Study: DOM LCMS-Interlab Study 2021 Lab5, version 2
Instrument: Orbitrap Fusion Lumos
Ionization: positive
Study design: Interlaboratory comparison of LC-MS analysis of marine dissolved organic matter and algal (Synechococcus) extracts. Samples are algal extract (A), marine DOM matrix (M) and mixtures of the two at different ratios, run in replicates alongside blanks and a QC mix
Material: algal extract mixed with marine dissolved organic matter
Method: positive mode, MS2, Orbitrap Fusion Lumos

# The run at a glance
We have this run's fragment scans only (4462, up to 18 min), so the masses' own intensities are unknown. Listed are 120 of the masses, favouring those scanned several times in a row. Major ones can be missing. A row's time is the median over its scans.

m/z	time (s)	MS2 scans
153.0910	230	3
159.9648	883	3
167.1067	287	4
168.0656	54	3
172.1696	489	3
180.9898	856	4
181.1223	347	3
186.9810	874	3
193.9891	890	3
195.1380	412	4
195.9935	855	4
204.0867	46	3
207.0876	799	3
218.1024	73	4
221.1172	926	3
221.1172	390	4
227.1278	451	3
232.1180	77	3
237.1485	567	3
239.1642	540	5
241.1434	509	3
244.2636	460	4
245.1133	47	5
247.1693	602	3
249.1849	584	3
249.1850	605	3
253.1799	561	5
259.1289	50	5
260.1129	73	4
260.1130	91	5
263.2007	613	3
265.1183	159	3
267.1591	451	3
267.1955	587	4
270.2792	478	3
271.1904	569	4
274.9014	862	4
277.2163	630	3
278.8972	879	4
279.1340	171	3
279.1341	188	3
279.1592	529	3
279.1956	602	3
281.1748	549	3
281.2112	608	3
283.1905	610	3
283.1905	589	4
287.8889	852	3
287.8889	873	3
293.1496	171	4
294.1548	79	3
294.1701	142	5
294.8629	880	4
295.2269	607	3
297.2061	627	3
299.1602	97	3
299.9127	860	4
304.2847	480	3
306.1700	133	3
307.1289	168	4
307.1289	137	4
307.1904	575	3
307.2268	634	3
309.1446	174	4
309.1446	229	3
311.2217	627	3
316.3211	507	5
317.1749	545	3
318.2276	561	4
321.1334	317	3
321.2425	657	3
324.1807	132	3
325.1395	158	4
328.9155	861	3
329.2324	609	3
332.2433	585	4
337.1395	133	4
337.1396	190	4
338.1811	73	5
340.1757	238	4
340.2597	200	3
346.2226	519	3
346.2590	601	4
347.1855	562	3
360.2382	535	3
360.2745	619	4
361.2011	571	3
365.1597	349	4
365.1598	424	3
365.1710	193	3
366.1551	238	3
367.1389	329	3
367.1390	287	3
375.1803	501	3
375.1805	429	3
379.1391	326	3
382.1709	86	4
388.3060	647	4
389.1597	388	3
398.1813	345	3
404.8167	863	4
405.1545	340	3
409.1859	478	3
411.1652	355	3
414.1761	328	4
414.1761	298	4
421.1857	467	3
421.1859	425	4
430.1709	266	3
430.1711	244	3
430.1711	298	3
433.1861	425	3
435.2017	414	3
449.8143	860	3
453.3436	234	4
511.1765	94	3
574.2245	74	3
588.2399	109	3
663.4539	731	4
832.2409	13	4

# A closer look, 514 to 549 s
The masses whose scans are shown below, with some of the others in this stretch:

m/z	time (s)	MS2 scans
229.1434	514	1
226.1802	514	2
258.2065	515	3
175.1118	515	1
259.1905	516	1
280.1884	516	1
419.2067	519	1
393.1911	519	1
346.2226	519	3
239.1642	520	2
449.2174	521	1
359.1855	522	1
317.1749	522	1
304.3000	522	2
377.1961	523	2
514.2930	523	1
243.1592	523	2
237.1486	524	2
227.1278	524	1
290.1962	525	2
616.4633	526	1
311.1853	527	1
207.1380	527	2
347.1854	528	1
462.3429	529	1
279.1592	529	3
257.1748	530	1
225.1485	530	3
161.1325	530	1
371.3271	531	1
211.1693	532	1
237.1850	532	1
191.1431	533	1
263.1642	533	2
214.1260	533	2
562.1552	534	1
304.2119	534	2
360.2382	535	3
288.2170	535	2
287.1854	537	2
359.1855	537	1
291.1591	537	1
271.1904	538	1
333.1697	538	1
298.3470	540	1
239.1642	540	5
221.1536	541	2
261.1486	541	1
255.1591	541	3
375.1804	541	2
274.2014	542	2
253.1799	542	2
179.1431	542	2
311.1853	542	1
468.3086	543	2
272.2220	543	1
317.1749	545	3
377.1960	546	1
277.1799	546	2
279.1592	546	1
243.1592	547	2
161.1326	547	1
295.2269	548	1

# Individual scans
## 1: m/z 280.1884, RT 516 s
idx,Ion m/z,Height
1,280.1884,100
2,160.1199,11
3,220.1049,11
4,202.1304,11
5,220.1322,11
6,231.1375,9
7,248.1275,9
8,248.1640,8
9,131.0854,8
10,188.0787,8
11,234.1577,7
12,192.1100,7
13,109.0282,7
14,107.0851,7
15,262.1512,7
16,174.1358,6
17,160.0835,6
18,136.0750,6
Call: Ion formula C14H27NNaO3+; adduct and structure open. This ion alone may not settle the call.

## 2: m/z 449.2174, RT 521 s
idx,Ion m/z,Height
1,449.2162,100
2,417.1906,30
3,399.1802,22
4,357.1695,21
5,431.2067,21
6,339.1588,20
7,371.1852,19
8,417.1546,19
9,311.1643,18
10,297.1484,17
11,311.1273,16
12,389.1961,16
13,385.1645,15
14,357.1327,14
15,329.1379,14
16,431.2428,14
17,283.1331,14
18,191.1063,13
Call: Best ion formula, uncertain: C24H33O8+.
Peaks: 191.1063 C12H15O2+; 283.1331 C18H19O3+; 297.1484 C19H21O3+; 311.1643 C20H23O3+; 329.1379 C19H21O5+; 339.1588 C21H23O4+; 357.1695 C21H25O5+ loss of C3H8O3; 371.1852 C22H27O5+ loss of C2H6O3; 385.1645 C22H25O6+; 389.1961 C22H29O6+ loss of C2H4O2; 399.1802 C23H27O6+; 417.1906 C23H29O7+ loss of CH4O; 431.2067 C24H31O7+ loss of H2O; 449.2162 precursor

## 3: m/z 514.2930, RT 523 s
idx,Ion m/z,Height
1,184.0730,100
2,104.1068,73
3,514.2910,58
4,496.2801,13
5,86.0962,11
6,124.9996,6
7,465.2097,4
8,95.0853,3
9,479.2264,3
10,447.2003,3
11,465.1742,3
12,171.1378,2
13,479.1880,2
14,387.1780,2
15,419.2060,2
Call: lysophosphatidylcholine; LPC 18:5; C26H44NO7P; [M+H]+.
Peaks: 86.0962 C5H12N+; 104.1068 C5H14NO+; 124.9996 C2H6O4P+; 184.0730 C5H15NO4P+; 496.2801 C26H43NO6P+ loss of H2O; 514.2910 precursor

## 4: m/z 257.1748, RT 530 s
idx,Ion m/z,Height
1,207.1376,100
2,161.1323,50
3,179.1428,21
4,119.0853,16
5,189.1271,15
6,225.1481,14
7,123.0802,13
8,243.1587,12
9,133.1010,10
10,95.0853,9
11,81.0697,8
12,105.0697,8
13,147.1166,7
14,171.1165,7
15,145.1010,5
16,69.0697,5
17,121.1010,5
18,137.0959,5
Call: Likely formula C14H24O4 ([M+H]+, ion C14H25O4+).
Peaks: 69.0697 C5H9+; 81.0697 C6H9+; 95.0853 C7H11+; 105.0697 C8H9+; 119.0853 C9H11+; 121.1010 C9H13+; 123.0802 C8H11O+; 133.1010 C10H13+; 137.0959 C9H13O+; 145.1010 C11H13+; 147.1166 C11H15+; 161.1323 C12H17+; 171.1165 C13H15+; 179.1428 C12H19O+ loss of C2H6O3; 189.1271 C13H17O+; 207.1376 C13H19O2+; 225.1481 C13H21O3+ loss of CH4O; 243.1587 C13H23O4+ loss of CH2

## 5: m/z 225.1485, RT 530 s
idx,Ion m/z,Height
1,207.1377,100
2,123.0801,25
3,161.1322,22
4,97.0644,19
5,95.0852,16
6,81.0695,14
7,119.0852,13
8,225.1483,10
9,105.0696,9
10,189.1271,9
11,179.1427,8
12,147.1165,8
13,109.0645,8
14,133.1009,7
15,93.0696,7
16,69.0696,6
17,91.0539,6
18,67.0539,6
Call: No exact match. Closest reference: FA 18:2;O3 ([M+H-2H2O]+ 293.2111), shifted by -68.0626 (-C5H8). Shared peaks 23, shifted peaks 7. That gives C13H21O3+. The link is tentative.
Peaks: 67.0539 C5H7+; 69.0696 C5H9+; 81.0695 C6H9+; 91.0539 C7H7+; 93.0696 C7H9+; 95.0852 C7H11+; 97.0644 C6H9O+; 105.0696 C8H9+; 109.0645 C7H9O+; 119.0852 C9H11+; 123.0801 C8H11O+; 133.1009 C10H13+ loss of C3H8O3; 147.1165 C11H15+ loss of C2H6O3; 161.1322 C12H17+ loss of CH2O2 + H2O; 179.1427 C12H19O+ loss of CH2O2; 189.1271 C13H17O+ loss of 2 H2O; 207.1377 C13H19O2+ loss of H2O; 225.1483 precursor

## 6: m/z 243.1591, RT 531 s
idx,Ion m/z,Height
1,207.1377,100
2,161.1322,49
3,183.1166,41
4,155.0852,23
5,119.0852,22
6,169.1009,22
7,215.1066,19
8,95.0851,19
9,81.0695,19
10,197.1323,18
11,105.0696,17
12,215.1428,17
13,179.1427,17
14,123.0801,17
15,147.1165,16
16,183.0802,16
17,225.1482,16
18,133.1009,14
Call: Ion formula C13H23O4+; adduct and structure open.
Peaks: 81.0695 C6H9+; 95.0851 C7H11+; 105.0696 C8H9+; 119.0852 C9H11+; 123.0801 C8H11O+; 133.1009 C10H13+; 147.1165 C11H15+; 155.0852 C12H11+; 161.1322 C12H17+; 179.1427 C12H19O+ loss of CH2O2 + H2O; 207.1377 C13H19O2+ loss of 2 H2O; 225.1482 C13H21O3+ loss of H2O

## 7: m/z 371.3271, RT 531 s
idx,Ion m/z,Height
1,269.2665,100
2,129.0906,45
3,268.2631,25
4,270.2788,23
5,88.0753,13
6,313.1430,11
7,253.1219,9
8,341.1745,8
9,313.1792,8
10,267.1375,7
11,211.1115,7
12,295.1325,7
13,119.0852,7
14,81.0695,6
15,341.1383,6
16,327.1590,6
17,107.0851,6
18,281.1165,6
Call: Small ions: 129.0906 C7H13O2+, 119.0852 C9H11+, 107.0851 C8H11+, 88.0753 C4H10NO+, 81.0695 C6H9+.

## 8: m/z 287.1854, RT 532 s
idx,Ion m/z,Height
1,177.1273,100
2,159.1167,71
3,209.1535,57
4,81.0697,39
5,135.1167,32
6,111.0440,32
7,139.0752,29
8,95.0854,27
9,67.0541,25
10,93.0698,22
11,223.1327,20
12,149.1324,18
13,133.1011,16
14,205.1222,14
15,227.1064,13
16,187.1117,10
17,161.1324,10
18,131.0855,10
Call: Likely formula C15H26O5 ([M+H]+, ion C15H27O5+).
Peaks: 67.0541 C5H7+; 81.0697 C6H9+; 93.0698 C7H9+; 95.0854 C7H11+; 111.0440 C6H7O2+; 131.0855 C10H11+; 133.1011 C10H13+; 135.1167 C10H15+; 139.0752 C8H11O2+; 149.1324 C11H17+; 159.1167 C12H15+; 161.1324 C12H17+; 177.1273 C12H17O+; 187.1117 C13H15O+; 205.1222 C13H17O2+; 209.1535 C13H21O2+ loss of C2H6O3; 223.1327 C13H19O3+

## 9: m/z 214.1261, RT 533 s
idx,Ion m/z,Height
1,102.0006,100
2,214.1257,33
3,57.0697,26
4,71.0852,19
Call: Best structure, with high confidence: Octhilinone, CCCCCCCCn1sccc1=O (C11H19NOS, [M+H]+).
Ranked candidates for C11H19NOS [M+H]+: Octhilinone, CCCCCCCCn1sccc1=O 97%; none of these 3%
Peaks: 57.0697 C4H9+; 71.0852 C5H11+; 102.0006 C3H4NOS+; 214.1257 precursor

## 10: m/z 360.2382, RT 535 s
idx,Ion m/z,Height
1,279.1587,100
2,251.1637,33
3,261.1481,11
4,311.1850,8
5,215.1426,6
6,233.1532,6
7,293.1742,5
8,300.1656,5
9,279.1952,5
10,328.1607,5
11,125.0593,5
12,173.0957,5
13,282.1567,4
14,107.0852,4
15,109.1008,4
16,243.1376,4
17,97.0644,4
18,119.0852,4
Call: Likely formula C18H30O6 ([M+NH4]+, ion C18H34NO6+).
Peaks: 125.0593 C7H9O2+; 173.0957 C12H13O+; 215.1426 C15H19O+; 233.1532 C15H21O2+; 251.1637 C15H23O3+; 261.1481 C16H21O3+; 279.1587 C16H23O4+; 279.1952 C17H27O3+; 293.1742 C17H25O4+; 311.1850 C17H27O5+

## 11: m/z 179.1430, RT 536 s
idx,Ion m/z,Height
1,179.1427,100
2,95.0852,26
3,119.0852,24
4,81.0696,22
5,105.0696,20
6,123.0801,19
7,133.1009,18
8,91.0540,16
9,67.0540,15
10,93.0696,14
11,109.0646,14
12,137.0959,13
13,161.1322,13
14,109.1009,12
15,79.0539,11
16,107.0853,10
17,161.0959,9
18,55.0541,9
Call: Ion formula C12H19O+; adduct and structure open.
Peaks: 55.0541 C4H7+; 67.0540 C5H7+; 79.0539 C6H7+; 81.0696 C6H9+ loss of C6H10O; 91.0540 C7H7+ loss of C5H12O; 93.0696 C7H9+ loss of C5H10O; 95.0852 C7H11+ loss of C5H8O; 105.0696 C8H9+ loss of C4H10O; 107.0853 C8H11+ loss of C4H8O; 109.0646 C7H9O+ loss of C5H10; 109.1009 C8H13+ loss of C4H6O; 119.0852 C9H11+ loss of C3H8O; 123.0801 C8H11O+ loss of C4H8; 133.1009 C10H13+ loss of C2H6O; 137.0959 C9H13O+ loss of C3H6; 161.1322 C12H17+ loss of H2O; 179.1427 precursor

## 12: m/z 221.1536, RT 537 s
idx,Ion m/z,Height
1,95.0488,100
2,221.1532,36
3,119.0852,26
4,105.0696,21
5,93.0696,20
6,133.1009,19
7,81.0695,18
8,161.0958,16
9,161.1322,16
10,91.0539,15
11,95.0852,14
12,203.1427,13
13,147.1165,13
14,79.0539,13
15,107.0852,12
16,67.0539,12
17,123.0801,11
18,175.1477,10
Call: Ion formula C14H21O2+; adduct and structure open.
Peaks: 67.0539 C5H7+; 79.0539 C6H7+; 81.0695 C6H9+; 91.0539 C7H7+; 93.0696 C7H9+; 95.0488 C6H7O+; 95.0852 C7H11+; 105.0696 C8H9+; 107.0852 C8H11+; 119.0852 C9H11+; 123.0801 C8H11O+ loss of C6H10O; 133.1009 C10H13+ loss of C4H8O2; 147.1165 C11H15+ loss of C3H6O2; 161.0958 C11H13O+ loss of C3H8O; 161.1322 C12H17+ loss of C2H4O2; 175.1477 C13H19+ loss of CH2O2; 203.1427 C14H19O+ loss of H2O; 221.1532 precursor

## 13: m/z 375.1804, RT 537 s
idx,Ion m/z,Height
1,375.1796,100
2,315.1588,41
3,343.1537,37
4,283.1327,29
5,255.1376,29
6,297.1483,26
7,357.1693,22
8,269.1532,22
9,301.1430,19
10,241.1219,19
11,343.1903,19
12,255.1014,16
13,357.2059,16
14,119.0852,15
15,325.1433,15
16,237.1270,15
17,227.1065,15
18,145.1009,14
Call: Ion formula C21H27O6+; adduct and structure open.
Peaks: 119.0852 C9H11+; 145.1009 C11H13+; 227.1065 C15H15O2+; 237.1270 C17H17O+; 241.1219 C16H17O2+; 255.1014 C16H15O3+; 255.1376 C17H19O2+; 269.1532 C18H21O2+; 283.1327 C18H19O3+ loss of C3H8O3; 297.1483 C19H21O3+ loss of C2H6O3; 301.1430 C18H21O4+ loss of C3H6O2; 315.1588 C19H23O4+ loss of C2H4O2; 325.1433 C20H21O4+; 343.1537 C20H23O5+ loss of CH4O; 357.1693 C21H25O5+ loss of H2O; 375.1796 precursor

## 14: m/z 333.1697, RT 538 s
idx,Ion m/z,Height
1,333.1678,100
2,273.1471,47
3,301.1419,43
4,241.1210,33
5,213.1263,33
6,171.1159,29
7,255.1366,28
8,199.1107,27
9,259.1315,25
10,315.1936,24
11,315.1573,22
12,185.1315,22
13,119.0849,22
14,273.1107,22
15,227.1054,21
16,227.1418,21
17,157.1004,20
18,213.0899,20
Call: Ion formula C19H25O5+; adduct and structure open.
Peaks: 119.0849 C9H11+; 157.1004 C12H13+; 171.1159 C13H15+; 185.1315 C14H17+; 199.1107 C14H15O+; 213.0899 C14H13O2+; 213.1263 C15H17O+; 227.1054 C15H15O2+; 227.1418 C16H19O+; 241.1210 C16H17O2+ loss of C3H8O3; 255.1366 C17H19O2+ loss of C2H6O3; 259.1315 C16H19O3+ loss of C3H6O2; 273.1107 C16H17O4+ loss of C3H8O; 273.1471 C17H21O3+ loss of C2H4O2; 301.1419 C18H21O4+ loss of CH4O; 333.1678 precursor

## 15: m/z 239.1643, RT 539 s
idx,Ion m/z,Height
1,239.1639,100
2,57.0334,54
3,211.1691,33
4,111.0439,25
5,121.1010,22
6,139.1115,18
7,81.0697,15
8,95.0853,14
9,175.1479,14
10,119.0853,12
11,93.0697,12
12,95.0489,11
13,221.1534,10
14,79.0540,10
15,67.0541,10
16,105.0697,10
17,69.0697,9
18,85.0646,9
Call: Ion formula C14H23O3+; adduct and structure open.
Peaks: 57.0334 C3H5O+; 67.0541 C5H7+; 69.0697 C5H9+; 79.0540 C6H7+; 81.0697 C6H9+; 85.0646 C5H9O+; 93.0697 C7H9+; 95.0489 C6H7O+; 95.0853 C7H11+; 105.0697 C8H9+; 111.0439 C6H7O2+; 119.0853 C9H11+; 121.1010 C9H13+; 139.1115 C9H15O+; 175.1479 C13H19+ loss of CH2O2 + H2O; 211.1691 C13H23O2+ loss of CO; 221.1534 C14H21O2+ loss of H2O; 239.1639 precursor

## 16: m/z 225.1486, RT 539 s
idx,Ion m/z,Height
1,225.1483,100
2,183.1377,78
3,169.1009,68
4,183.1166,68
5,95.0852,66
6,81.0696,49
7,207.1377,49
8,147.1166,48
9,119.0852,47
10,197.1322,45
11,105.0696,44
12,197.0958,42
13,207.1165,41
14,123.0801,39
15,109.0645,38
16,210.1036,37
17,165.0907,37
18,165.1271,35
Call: Ion formula C13H21O3+; adduct and structure open.
Peaks: 81.0696 C6H9+; 95.0852 C7H11+; 105.0696 C8H9+; 109.0645 C7H9O+; 119.0852 C9H11+; 123.0801 C8H11O+; 147.1166 C11H15+ loss of C2H6O3; 165.0907 C10H13O2+ loss of C3H8O; 165.1271 C11H17O+ loss of C2H4O2; 183.1377 C11H19O2+ loss of C2H2O; 207.1377 C13H19O2+ loss of H2O; 225.1483 precursor

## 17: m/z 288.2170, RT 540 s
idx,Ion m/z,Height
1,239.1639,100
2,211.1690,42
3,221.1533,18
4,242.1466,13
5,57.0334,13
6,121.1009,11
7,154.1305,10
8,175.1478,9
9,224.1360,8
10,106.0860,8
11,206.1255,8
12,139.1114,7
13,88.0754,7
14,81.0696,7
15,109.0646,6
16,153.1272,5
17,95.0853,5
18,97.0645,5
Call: Likely formula C15H26O4 ([M+NH4]+, ion C15H30NO4+).
Peaks: 57.0334 C3H5O+; 81.0696 C6H9+; 95.0853 C7H11+; 97.0645 C6H9O+; 109.0646 C7H9O+; 121.1009 C9H13+; 139.1114 C9H15O+; 153.1272 C10H17O+; 175.1478 C13H19+; 211.1690 C13H23O2+ loss of C2H7NO2; 221.1533 C14H21O2+; 239.1639 C14H23O3+

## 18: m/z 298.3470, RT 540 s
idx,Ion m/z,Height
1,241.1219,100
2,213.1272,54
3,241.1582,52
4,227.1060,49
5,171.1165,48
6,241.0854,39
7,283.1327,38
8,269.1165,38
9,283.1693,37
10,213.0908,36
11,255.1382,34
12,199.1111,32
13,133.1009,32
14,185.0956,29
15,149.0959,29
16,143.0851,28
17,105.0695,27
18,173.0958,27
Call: Best ion formula, uncertain: C20H44N+. Some main peaks are unassigned, so the spectrum may be mixed.

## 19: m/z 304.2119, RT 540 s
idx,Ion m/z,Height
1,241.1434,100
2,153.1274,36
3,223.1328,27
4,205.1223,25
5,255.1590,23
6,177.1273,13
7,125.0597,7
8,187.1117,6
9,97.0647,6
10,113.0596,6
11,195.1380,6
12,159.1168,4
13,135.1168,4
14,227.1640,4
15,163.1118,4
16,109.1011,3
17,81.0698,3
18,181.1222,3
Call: Appears at about the same time as scan 8, and the two masses fit one molecule, C15H26O5, as [M+H]+ there and [M+NH4]+ here. The ion is then C15H30NO5+.
Peaks: 97.0647 C6H9O+; 113.0596 C6H9O2+; 125.0597 C7H9O2+; 135.1168 C10H15+; 153.1274 C10H17O+; 159.1168 C12H15+; 163.1118 C11H15O+; 177.1273 C12H17O+; 187.1117 C13H15O+; 195.1380 C12H19O2+; 205.1223 C13H17O2+; 223.1328 C13H19O3+; 227.1640 C13H23O3+ loss of C2H7NO2; 241.1434 C13H21O4+; 255.1590 C14H23O4+

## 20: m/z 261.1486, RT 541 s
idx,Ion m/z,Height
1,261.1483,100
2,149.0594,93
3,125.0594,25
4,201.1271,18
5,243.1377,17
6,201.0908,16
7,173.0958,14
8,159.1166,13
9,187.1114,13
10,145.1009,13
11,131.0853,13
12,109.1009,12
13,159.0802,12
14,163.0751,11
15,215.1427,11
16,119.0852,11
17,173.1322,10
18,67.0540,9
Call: Ion formula C16H21O3+; adduct and structure open.
Peaks: 67.0540 C5H7+; 109.1009 C8H13+; 119.0852 C9H11+; 125.0594 C7H9O2+; 131.0853 C10H11+; 145.1009 C11H13+; 149.0594 C9H9O2+; 159.0802 C11H11O+; 159.1166 C12H15+; 163.0751 C10H11O2+ loss of C6H10O; 173.0958 C12H13O+ loss of C4H8O2; 173.1322 C13H17+ loss of C3H4O3; 187.1114 C13H15O+ loss of C3H6O2; 201.0908 C13H13O2+ loss of C3H8O; 201.1271 C14H17O+ loss of C2H4O2; 215.1427 C15H19O+ loss of CH2O2; 243.1377 C16H19O2+ loss of H2O; 261.1483 precursor

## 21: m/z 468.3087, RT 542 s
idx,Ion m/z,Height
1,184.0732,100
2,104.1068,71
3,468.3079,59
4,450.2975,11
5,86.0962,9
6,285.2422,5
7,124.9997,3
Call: LPC 14:0, C22H46NO7P, [M+H]+; lysophosphatidylcholine by its class-specific fragments.
Peaks: 86.0962 C5H12N+; 104.1068 C5H14NO+; 184.0732 C5H15NO4P+; 285.2422 C17H33O3+; 450.2975 C22H45NO6P+ loss of H2O; 468.3079 precursor

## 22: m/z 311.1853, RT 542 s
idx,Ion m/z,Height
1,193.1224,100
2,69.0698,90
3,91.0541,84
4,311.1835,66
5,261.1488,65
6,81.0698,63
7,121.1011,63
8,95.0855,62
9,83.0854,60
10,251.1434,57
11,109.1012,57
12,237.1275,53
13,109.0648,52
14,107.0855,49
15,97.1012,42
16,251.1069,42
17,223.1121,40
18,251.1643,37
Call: Ion formula C17H27O5+; adduct and structure open.
Peaks: 69.0698 C5H9+; 81.0698 C6H9+; 83.0854 C6H11+; 91.0541 C7H7+; 95.0855 C7H11+; 97.1012 C7H13+; 107.0855 C8H11+; 109.0648 C7H9O+; 109.1012 C8H13+; 121.1011 C9H13+; 193.1224 C12H17O2+; 223.1121 C16H15O+; 251.1643 C15H23O3+ loss of C2H4O2; 261.1488 C16H21O3+; 311.1835 precursor

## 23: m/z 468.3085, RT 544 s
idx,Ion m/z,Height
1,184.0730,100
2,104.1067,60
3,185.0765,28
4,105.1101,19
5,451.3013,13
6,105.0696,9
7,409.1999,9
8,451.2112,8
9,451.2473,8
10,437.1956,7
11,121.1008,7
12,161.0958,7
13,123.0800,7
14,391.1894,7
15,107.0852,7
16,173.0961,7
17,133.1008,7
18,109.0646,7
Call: [M+H]+ of LPC 14:0, C22H46NO7P (rule-based lipid annotation). The spectrum gives chain length, not branching or attachment site.
Peaks: 104.1067 C5H14NO+; 105.0696 C8H9+; 107.0852 C8H11+; 109.0646 C7H9O+; 121.1008 C9H13+; 123.0800 C8H11O+; 133.1008 C10H13+; 161.0958 C11H13O+; 173.0961 C12H13O+; 184.0730 C5H15NO4P+

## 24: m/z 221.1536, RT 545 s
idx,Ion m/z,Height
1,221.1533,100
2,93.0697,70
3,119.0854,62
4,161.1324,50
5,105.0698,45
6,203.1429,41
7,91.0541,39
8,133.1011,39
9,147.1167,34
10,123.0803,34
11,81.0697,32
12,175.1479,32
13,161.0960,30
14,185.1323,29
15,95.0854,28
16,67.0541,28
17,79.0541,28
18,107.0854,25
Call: Ion formula C14H21O2+; adduct and structure open.
Peaks: 67.0541 C5H7+; 79.0541 C6H7+; 81.0697 C6H9+; 91.0541 C7H7+; 93.0697 C7H9+; 95.0854 C7H11+; 105.0698 C8H9+; 107.0854 C8H11+; 119.0854 C9H11+; 123.0803 C8H11O+ loss of C6H10O; 133.1011 C10H13+ loss of C4H8O2; 147.1167 C11H15+ loss of C3H6O2; 161.0960 C11H13O+ loss of C3H8O; 161.1324 C12H17+ loss of C2H4O2; 175.1479 C13H19+ loss of CH2O2; 185.1323 C14H17+ loss of 2 H2O; 203.1429 C14H19O+ loss of H2O; 221.1533 precursor

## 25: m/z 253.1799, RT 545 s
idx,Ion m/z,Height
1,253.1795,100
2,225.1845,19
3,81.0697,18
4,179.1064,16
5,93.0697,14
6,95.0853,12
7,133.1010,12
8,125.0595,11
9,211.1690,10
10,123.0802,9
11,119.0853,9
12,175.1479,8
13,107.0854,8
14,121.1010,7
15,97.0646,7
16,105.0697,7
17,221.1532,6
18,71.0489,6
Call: Ion formula C15H25O3+; adduct and structure open.
Peaks: 71.0489 C4H7O+; 81.0697 C6H9+; 93.0697 C7H9+; 95.0853 C7H11+; 97.0646 C6H9O+; 105.0697 C8H9+; 107.0854 C8H11+; 119.0853 C9H11+; 121.1010 C9H13+; 123.0802 C8H11O+; 125.0595 C7H9O2+; 133.1010 C10H13+; 175.1479 C13H19+ loss of C2H6O3; 179.1064 C11H15O2+ loss of C4H10O; 211.1690 C13H23O2+ loss of C2H2O; 221.1532 C14H21O2+ loss of CH4O; 225.1845 C14H25O2+ loss of CO; 253.1795 precursor

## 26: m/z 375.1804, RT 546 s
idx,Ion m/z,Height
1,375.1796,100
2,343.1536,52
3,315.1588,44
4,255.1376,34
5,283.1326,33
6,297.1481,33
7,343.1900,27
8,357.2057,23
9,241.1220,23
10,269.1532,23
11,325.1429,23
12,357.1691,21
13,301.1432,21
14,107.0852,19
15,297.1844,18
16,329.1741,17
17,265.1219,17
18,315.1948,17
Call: Ion formula C21H27O6+; adduct and structure open.
Peaks: 107.0852 C8H11+; 241.1220 C16H17O2+; 255.1376 C17H19O2+; 265.1219 C18H17O2+; 269.1532 C18H21O2+; 283.1326 C18H19O3+ loss of C3H8O3; 297.1481 C19H21O3+ loss of C2H6O3; 297.1844 C20H25O2+ loss of CH2O4; 301.1432 C18H21O4+ loss of C3H6O2; 315.1588 C19H23O4+ loss of C2H4O2; 325.1429 C20H21O4+; 329.1741 C20H25O4+ loss of CH2O2; 343.1536 C20H23O5+ loss of CH4O; 357.1691 C21H25O5+ loss of H2O; 375.1796 precursor

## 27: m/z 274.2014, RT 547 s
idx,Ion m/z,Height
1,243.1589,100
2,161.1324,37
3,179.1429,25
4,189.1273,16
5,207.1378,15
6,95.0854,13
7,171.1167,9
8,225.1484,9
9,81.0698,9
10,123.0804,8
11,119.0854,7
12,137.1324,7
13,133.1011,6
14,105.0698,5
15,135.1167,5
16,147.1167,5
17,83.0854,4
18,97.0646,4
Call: Ion formula C14H28NO4+; adduct and structure open.
Peaks: 81.0698 C6H9+; 83.0854 C6H11+; 95.0854 C7H11+; 105.0698 C8H9+; 119.0854 C9H11+; 123.0804 C8H11O+; 133.1011 C10H13+; 135.1167 C10H15+; 137.1324 C10H17+; 147.1167 C11H15+; 161.1324 C12H17+; 171.1167 C13H15+; 179.1429 C12H19O+; 189.1273 C13H17O+; 207.1378 C13H19O2+; 225.1484 C13H21O3+; 243.1589 C13H23O4+ loss of CH5N

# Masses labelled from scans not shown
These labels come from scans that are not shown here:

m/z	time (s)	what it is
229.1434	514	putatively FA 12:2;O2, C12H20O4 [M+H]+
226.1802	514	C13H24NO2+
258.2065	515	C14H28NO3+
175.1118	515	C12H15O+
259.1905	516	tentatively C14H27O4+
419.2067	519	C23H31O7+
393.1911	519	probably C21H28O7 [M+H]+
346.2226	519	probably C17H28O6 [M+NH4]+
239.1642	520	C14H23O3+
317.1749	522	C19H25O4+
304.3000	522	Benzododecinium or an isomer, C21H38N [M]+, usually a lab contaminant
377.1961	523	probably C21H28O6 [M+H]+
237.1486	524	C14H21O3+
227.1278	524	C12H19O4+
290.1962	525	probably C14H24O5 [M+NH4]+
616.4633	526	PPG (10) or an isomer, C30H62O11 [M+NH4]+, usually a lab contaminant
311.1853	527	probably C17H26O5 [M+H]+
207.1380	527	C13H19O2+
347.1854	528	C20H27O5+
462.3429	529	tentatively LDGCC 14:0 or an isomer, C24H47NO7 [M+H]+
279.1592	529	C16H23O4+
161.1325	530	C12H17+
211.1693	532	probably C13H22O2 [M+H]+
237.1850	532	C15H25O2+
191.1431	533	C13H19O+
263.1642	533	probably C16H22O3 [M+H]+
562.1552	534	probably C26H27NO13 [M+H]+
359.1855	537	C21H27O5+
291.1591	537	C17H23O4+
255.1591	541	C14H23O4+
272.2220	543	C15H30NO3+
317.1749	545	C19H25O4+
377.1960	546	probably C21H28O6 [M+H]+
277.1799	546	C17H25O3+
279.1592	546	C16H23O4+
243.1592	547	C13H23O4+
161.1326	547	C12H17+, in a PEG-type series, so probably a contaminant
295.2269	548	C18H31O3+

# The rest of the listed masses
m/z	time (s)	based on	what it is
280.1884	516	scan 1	probably C14H27NNaO3+
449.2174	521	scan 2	tentatively C24H33O8+
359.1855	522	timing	probably [M+H-H2O]+ of the molecule that gives 377.1961 (C21H28O6)
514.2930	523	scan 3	LPC 18:5, C26H44NO7P [M+H]+
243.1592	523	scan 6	C13H23O4+
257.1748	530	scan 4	probably C14H24O4 [M+H]+
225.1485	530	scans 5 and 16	C13H21O3+
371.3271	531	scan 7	not assigned
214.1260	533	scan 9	Octhilinone, C11H19NOS [M+H]+, usually a lab contaminant
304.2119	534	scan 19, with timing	probably [M+NH4]+ of the molecule that gives 287.1854 (C15H26O5)
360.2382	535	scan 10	probably C18H30O6 [M+NH4]+
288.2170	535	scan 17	probably C15H26O4 [M+NH4]+
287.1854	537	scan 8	probably C15H26O5 [M+H]+
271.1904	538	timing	probably [M+H]+ of the molecule that gives 288.2170 (C15H26O4)
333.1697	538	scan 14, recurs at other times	C19H25O5+ (perhaps background, or a peak's tail)
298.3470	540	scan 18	tentatively C20H44N+ (the spectrum may be mixed)
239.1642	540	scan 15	C14H23O3+
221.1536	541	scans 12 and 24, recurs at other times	C14H21O2+ (perhaps background, or a peak's tail)
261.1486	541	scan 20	C16H21O3+
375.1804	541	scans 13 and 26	C21H27O6+
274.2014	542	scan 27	C14H28NO4+
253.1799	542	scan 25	C15H25O3+
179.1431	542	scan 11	C12H19O+
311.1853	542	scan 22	C17H27O5+
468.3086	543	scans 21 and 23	LPC 14:0, C22H46NO7P [M+H]+

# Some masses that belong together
- At 523 s, 2 masses probably come from one molecule, C21H28O6: 377.1961 [M+H]+ and 359.1855 [M+H-H2O]+.
- At 535 s, 2 masses probably come from one molecule, C15H26O4: 288.2170 [M+NH4]+ and 271.1904 [M+H]+.
- At 537 s, 2 masses probably come from one molecule, C15H26O5: 287.1854 [M+H]+ and 304.2119 [M+NH4]+.